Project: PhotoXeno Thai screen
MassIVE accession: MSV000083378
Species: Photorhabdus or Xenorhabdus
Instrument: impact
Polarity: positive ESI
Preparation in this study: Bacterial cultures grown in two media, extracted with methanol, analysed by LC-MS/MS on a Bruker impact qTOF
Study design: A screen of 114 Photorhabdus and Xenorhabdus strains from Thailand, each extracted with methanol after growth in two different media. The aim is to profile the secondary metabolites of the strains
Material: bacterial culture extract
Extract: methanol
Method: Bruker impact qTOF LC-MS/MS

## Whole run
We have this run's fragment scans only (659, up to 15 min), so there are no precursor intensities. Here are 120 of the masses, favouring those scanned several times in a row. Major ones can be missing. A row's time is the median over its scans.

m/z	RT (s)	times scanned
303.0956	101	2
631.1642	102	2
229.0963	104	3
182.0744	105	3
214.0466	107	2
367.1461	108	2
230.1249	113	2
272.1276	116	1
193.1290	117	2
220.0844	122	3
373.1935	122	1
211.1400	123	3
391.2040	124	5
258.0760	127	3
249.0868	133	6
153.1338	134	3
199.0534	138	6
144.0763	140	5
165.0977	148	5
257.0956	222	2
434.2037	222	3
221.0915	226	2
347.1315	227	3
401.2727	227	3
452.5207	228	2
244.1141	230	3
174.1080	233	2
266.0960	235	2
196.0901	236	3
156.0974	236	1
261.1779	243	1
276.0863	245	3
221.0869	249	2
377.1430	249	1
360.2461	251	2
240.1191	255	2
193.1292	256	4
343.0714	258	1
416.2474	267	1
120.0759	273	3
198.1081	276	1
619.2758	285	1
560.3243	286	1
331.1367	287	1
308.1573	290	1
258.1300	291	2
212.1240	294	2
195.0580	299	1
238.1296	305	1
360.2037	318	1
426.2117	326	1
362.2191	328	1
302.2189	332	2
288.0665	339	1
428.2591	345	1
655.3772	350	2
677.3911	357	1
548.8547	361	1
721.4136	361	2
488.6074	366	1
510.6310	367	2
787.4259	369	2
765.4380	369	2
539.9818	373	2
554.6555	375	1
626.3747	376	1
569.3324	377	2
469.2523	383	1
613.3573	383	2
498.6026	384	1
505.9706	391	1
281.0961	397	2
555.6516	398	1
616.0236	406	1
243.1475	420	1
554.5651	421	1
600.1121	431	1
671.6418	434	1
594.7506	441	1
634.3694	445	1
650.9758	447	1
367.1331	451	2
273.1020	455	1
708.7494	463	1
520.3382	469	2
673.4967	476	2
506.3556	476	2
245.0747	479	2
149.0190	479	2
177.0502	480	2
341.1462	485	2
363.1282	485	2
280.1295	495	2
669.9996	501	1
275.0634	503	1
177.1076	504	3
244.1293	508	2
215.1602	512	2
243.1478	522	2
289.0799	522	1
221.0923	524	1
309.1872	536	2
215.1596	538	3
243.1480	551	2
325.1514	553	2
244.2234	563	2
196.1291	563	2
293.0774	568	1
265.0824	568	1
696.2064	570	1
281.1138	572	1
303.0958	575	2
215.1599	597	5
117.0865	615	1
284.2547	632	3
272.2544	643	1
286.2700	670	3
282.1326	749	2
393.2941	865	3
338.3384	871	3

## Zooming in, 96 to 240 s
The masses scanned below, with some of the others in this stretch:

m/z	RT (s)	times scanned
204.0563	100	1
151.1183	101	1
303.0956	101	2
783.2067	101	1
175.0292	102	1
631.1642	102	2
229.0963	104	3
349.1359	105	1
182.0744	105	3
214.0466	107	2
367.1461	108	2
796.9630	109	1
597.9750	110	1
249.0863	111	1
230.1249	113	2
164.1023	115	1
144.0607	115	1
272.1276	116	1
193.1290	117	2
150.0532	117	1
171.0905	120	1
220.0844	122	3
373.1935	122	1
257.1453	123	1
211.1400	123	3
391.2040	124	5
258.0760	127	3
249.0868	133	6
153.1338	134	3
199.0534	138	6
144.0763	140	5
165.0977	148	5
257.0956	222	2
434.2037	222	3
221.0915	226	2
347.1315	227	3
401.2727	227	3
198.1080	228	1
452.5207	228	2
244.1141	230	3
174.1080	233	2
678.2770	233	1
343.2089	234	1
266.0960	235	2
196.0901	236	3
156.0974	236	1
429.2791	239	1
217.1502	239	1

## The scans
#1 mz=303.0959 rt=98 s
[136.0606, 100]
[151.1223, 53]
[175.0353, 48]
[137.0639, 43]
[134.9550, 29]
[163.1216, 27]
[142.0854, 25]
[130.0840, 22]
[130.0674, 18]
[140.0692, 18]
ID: Unknown.

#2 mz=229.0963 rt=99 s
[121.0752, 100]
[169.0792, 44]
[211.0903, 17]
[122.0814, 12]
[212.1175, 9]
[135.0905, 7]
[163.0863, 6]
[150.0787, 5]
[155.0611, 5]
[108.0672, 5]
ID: Ion formula probably C13H13N2O2+.
Peak formulas, by exact mass: 163.0863 C9H11N2O+ | 155.0611 C10H7N2+ | 121.0752 C7H9N2+

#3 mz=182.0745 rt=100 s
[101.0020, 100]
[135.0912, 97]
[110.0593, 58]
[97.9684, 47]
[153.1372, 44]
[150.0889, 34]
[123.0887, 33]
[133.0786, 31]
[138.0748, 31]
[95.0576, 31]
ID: Unknown.

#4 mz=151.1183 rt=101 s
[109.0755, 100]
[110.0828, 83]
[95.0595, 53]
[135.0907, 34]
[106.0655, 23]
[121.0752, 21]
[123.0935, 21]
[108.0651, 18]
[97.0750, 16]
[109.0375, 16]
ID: Unassigned.

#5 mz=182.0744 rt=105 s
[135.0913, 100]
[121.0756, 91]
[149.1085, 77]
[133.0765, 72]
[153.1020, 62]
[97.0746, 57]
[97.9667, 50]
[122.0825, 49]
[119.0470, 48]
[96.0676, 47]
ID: Not annotated.

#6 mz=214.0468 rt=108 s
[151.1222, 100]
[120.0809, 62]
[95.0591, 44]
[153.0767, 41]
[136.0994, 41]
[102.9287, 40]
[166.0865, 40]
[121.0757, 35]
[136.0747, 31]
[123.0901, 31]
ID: Unassigned.

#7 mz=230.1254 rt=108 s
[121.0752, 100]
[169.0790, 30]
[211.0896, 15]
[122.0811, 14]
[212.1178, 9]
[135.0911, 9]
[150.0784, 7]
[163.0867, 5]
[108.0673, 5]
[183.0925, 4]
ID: Tentative formulas, best first: C13H16N3O+ 0.16.

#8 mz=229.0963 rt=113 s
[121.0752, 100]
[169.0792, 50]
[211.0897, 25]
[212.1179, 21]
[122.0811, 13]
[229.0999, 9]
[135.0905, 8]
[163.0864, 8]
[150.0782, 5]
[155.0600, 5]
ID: Ion formula probably C13H13N2O2+.

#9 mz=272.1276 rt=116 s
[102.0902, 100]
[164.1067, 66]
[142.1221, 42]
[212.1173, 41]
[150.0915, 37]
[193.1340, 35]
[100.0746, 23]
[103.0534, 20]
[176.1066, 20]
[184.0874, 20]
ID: Not annotated.

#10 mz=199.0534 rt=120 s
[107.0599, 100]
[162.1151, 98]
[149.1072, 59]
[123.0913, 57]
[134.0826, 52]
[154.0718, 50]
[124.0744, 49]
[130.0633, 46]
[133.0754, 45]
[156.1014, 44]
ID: No confident match or formula.

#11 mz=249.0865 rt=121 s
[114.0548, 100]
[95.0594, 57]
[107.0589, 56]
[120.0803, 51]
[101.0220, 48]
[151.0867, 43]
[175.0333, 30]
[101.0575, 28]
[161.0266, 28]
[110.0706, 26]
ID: Tentative formulas, best first: C12H13N2O4+ 0.27; C9H17N2O4S+ 0.14. Low-mass fragments fit 114.0548 C5H8NO2+.

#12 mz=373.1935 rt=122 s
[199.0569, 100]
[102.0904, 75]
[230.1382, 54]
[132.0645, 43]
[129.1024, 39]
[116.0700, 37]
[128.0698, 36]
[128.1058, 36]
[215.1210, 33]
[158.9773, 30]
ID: Composition C17H29N2O7+; not identified further. Another ion of the same compound would help confirm this.
Peak formulas, by exact mass: 230.1382 C11H20NO4+ | 132.0645 C5H10NO3+ | 129.1024 C6H13N2O+ | 128.1058 C7H14NO+ | 128.0698 C6H10NO2+ | 116.0700 C5H10NO2+ | 102.0904 C5H12NO+

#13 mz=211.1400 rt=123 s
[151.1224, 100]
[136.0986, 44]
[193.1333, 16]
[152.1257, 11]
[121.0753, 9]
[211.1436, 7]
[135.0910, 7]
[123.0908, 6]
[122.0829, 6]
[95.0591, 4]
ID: C11H19N2O2+; most likely C11H18N2O2 as [M+H]+. No structure assigned.
Peak formulas, by exact mass: 211.1436 C11H19N2O2+ (precursor) | 193.1333 C11H17N2O+ | 151.1224 C9H15N2+ | 135.0910 C8H11N2+ | 123.0908 C7H11N2+ | 121.0753 C7H9N2+

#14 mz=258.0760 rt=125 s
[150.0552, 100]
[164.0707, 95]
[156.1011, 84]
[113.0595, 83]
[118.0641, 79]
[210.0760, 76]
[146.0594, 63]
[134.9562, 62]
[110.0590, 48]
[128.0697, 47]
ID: Tentative formulas, best first: C11H16NO4S+ 0.16.

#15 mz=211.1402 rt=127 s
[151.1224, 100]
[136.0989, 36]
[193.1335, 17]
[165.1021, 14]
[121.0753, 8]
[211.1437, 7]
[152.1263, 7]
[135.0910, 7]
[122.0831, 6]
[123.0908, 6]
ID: C11H19N2O2+; most likely C11H18N2O2 as [M+H]+. No structure assigned.
Peak formulas, by exact mass: 211.1437 C11H19N2O2+ (precursor) | 193.1335 C11H17N2O+ | 165.1021 C9H13N2O+ | 151.1224 C9H15N2+ | 135.0910 C8H11N2+ | 123.0908 C7H11N2+ | 121.0753 C7H9N2+

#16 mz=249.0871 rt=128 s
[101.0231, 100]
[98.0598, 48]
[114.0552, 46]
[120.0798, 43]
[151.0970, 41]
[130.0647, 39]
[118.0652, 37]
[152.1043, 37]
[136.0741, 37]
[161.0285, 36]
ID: Tentative formulas, best first: C9H17N2O4S+ 0.14. Low-mass fragments fit 114.0552 C5H8NO2+.

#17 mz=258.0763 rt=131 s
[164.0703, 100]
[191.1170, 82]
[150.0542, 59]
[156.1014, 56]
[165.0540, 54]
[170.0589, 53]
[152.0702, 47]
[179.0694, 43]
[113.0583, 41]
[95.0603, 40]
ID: Unknown.

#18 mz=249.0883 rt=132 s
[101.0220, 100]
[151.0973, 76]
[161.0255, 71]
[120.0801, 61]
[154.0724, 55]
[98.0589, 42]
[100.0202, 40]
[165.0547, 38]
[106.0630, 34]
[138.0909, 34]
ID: Tentative formulas, best first: C9H17N2O4S+ 0.50.

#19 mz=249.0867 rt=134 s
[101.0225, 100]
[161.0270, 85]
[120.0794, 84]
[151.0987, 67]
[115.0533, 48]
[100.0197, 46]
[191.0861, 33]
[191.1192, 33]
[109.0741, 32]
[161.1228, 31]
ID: Tentative formulas, best first: C12H13N2O4+ 0.71; C9H17N2O4S+ 0.11. The first would be C12H12N2O4 as [M+H]+. Under C12H13N2O4+: fragment formulas: 120.0794 C8H10N+, 115.0533 C9H7+, 109.0741 C6H9N2+, 101.0225 C4H5O3+.

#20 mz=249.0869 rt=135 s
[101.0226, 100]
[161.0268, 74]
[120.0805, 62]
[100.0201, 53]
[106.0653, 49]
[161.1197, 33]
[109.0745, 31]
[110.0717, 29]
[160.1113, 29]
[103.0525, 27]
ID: Unknown.

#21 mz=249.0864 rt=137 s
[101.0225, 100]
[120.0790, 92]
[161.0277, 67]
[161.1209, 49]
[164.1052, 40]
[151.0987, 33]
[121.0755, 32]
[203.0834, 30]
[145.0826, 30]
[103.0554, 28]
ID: Tentative formulas, best first: C9H17N2O4S+ 0.17. Precursor loses CH2O2 to 203.0834.

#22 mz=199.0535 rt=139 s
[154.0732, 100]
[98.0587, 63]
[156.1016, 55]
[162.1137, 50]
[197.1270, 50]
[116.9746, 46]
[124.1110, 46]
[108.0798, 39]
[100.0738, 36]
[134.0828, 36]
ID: Unassigned.

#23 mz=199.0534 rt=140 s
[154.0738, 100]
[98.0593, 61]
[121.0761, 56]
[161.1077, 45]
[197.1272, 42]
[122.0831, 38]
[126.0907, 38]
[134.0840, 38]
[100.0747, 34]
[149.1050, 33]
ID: Tentative formulas, best first: C8H11N2O2S+ 0.13.

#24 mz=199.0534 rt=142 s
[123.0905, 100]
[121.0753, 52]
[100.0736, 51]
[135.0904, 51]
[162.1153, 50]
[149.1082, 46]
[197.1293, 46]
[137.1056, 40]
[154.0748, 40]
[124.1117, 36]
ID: Tentative formulas, best first: C8H11N2O2S+ 0.12.

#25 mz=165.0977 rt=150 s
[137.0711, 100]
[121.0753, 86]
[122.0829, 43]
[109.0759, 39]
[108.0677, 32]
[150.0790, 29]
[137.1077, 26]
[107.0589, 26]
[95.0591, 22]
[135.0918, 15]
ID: Unknown.

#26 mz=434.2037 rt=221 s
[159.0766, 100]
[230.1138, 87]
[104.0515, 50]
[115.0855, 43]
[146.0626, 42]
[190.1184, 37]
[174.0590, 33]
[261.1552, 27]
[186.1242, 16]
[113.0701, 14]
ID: C17H32N5O6S+; most likely C17H31N5O6S as [M+H]+. No structure assigned.
Chance of each structure for C17H31N5O6S [M+H]+: CNC(=O)NCCCC(NC(=O)C(C)NC(=O)C(CCSC)NC(C)=O)C(=O)O (in silico) (0.11) | something else (0.89)
Peak formulas, by exact mass: 190.1184 C7H16N3O3+ | 174.0590 C7H12NO2S+ | 159.0766 C6H11N2O3+ | 146.0626 C6H12NOS+ | 115.0855 C5H11N2O+ | 113.0701 C5H9N2O+ | 104.0515 C4H10NS+

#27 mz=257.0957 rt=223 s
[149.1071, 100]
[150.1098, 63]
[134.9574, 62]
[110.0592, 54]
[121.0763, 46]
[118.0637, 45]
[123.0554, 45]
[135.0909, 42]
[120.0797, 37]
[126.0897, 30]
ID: Low-mass fragments fit 150.1098 C6H16NO3+.

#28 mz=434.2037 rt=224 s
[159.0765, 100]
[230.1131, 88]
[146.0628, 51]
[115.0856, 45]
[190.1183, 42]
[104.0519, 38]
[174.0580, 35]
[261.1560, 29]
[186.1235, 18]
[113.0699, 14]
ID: C17H32N5O6S+; most likely C17H31N5O6S as [M+H]+. No structure assigned.
Chance of each structure for C17H31N5O6S [M+H]+: CNC(=O)NCCCC(NC(=O)C(C)NC(=O)C(CCSC)NC(C)=O)C(=O)O (in silico) (0.11) | something else (0.89)
Peak formulas, by exact mass: 230.1131 C9H16N3O4+ | 190.1183 C7H16N3O3+ | 186.1235 C8H16N3O2+ | 174.0580 C7H12NO2S+ | 159.0765 C6H11N2O3+ | 146.0628 C6H12NOS+ | 115.0856 C5H11N2O+ | 113.0699 C5H9N2O+ | 104.0519 C4H10NS+

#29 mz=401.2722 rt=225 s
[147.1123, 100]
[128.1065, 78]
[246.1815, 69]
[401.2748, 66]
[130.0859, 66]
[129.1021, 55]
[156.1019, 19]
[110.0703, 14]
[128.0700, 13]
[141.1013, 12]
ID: C19H37N4O5+; most likely C19H36N4O5 as [M+H]+. No structure assigned.
Chance of each structure for C19H36N4O5 [M+H]+: CCC(C)C(NC(C)=O)C(=O)NC(C(=O)NC(CCCCN)C(=O)O)C(C)C (in silico) (0.06) | CC(=O)NC(CC(C)C)C(=O)NC(C(=O)NC(CCCCN)C(=O)O)C(C)C (in silico) (0.05) | something else (0.89)
Peak formulas, by exact mass: 401.2748 C19H37N4O5+ (precursor) | 156.1019 C8H14NO2+ | 147.1123 C6H15N2O2+ | 141.1013 C7H13N2O+ | 130.0859 C6H12NO2+ | 129.1021 C6H13N2O+ | 128.1065 C7H14NO+ | 128.0700 C6H10NO2+ | 110.0703 C5H8N3+

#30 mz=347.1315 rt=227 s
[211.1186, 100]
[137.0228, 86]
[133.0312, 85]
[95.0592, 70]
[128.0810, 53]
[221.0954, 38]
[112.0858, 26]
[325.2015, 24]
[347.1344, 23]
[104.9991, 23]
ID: Ion formula probably C16H19N4O5+.
Chance of each structure for C16H18N4O5 [M+H]+: CC1OC(c2cccc(O)c2O)=NC1C(=O)N(O)CCc1c[nH]cn1 (0.23) | OPV, CC1ON(CCc2cnc[nH]2)C(=O)C1NC(=O)c1cccc(O)c1O (0.20) | something else (0.57)
Peak formulas, by exact mass: 347.1344 C16H19N4O5+ (precursor) | 211.1186 C9H15N4O2+ | 137.0228 C7H5O3+ | 128.0810 C5H10N3O+ | 112.0858 C5H10N3+ | 95.0592 C5H7N2+

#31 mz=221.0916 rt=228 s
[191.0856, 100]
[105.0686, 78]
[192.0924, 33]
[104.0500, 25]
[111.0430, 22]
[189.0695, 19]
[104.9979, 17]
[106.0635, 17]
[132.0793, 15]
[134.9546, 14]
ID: Ion formula probably C11H13N2O3+. A better scan would help confirm this.
Peak formulas, by exact mass: 132.0793 C9H10N+ | 111.0430 C6H7O2+ | 106.0635 C7H8N+ | 105.0686 C8H9+ | 104.0500 C7H6N+

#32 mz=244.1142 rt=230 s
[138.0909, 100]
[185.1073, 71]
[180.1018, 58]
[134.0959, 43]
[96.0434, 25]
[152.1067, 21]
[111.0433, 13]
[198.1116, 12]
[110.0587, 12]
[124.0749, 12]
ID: Ion formula probably C11H18NO5+. The call may need more than this one scan.
Peak formulas, by exact mass: 198.1116 C10H16NO3+ | 180.1018 C10H14NO2+ | 152.1067 C9H14NO+ | 138.0909 C8H12NO+ | 134.0959 C9H12N+ | 124.0749 C7H10NO+ | 111.0433 C6H7O2+ | 110.0587 C6H8NO+ | 96.0434 C5H6NO+

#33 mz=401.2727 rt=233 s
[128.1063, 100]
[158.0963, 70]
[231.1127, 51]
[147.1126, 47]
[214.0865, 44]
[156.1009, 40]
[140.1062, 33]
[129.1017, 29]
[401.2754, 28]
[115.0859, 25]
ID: C19H37N4O5+; most likely C19H36N4O5 as [M+H]+. No structure assigned. A better scan would help confirm this.
Peak formulas, by exact mass: 401.2754 C19H37N4O5+ (precursor) | 214.0865 C13H12NO2+ | 158.0963 C11H12N+ | 156.1009 C8H14NO2+ | 147.1126 C6H15N2O2+ | 140.1062 C8H14NO+ | 129.1017 C6H13N2O+ | 128.1063 C7H14NO+ | 115.0859 C5H11N2O+

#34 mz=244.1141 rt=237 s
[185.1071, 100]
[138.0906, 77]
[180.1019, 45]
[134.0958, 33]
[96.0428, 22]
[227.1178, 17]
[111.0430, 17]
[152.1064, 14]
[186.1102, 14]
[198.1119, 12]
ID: Ion formula probably C11H18NO5+. The call may need more than this one scan.
Peak formulas, by exact mass: 198.1119 C10H16NO3+ | 180.1019 C10H14NO2+ | 152.1064 C9H14NO+ | 138.0906 C8H12NO+ | 134.0958 C9H12N+ | 111.0430 C6H7O2+ | 96.0428 C5H6NO+

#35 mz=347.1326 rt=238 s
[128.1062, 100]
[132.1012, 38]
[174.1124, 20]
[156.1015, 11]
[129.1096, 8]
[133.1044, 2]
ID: C16H19N4O5+; most likely C16H18N4O5 as [M+H]+. No structure assigned. A better scan would help confirm this.
Chance of each structure for C16H18N4O5 [M+H]+: CC1OC(c2cccc(O)c2O)=NC1C(=O)N(O)CCc1c[nH]cn1 (0.22) | OPV, CC1ON(CCc2cnc[nH]2)C(=O)C1NC(=O)c1cccc(O)c1O (0.16) | something else (0.62)
Peak formulas, by exact mass: 156.1015 C8H14NO2+ | 132.1012 C6H14NO2+ | 128.1062 C7H14NO+

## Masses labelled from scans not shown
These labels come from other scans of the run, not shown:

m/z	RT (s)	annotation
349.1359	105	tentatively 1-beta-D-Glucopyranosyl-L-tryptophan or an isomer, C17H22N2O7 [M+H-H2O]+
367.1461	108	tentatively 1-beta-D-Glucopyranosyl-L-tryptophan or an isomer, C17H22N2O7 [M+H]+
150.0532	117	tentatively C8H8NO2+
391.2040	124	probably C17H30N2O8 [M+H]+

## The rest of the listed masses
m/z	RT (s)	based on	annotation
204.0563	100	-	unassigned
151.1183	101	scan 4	unassigned
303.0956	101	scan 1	unassigned
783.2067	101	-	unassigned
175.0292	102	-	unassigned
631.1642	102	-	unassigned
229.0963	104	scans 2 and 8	tentatively C13H13N2O2+
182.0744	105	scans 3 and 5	unassigned
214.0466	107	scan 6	unassigned
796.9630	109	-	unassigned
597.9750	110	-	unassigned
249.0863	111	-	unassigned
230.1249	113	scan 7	unassigned
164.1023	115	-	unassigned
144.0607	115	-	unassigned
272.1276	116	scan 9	unassigned
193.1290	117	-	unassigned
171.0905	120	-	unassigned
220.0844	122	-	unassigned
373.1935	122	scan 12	probably C17H29N2O7+
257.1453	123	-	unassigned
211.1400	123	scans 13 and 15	probably C11H18N2O2 [M+H]+
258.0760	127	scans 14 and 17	unassigned
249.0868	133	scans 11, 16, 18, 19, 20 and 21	unassigned
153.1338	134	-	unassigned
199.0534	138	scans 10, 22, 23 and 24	unassigned
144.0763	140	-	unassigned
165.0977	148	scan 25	unassigned
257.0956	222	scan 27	unassigned
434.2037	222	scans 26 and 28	probably C17H31N5O6S [M+H]+
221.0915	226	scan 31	tentatively C11H13N2O3+
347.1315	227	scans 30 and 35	probably C16H18N4O5 [M+H]+
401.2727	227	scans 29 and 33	probably C19H36N4O5 [M+H]+
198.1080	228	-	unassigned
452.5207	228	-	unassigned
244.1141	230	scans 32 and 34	tentatively C11H18NO5+
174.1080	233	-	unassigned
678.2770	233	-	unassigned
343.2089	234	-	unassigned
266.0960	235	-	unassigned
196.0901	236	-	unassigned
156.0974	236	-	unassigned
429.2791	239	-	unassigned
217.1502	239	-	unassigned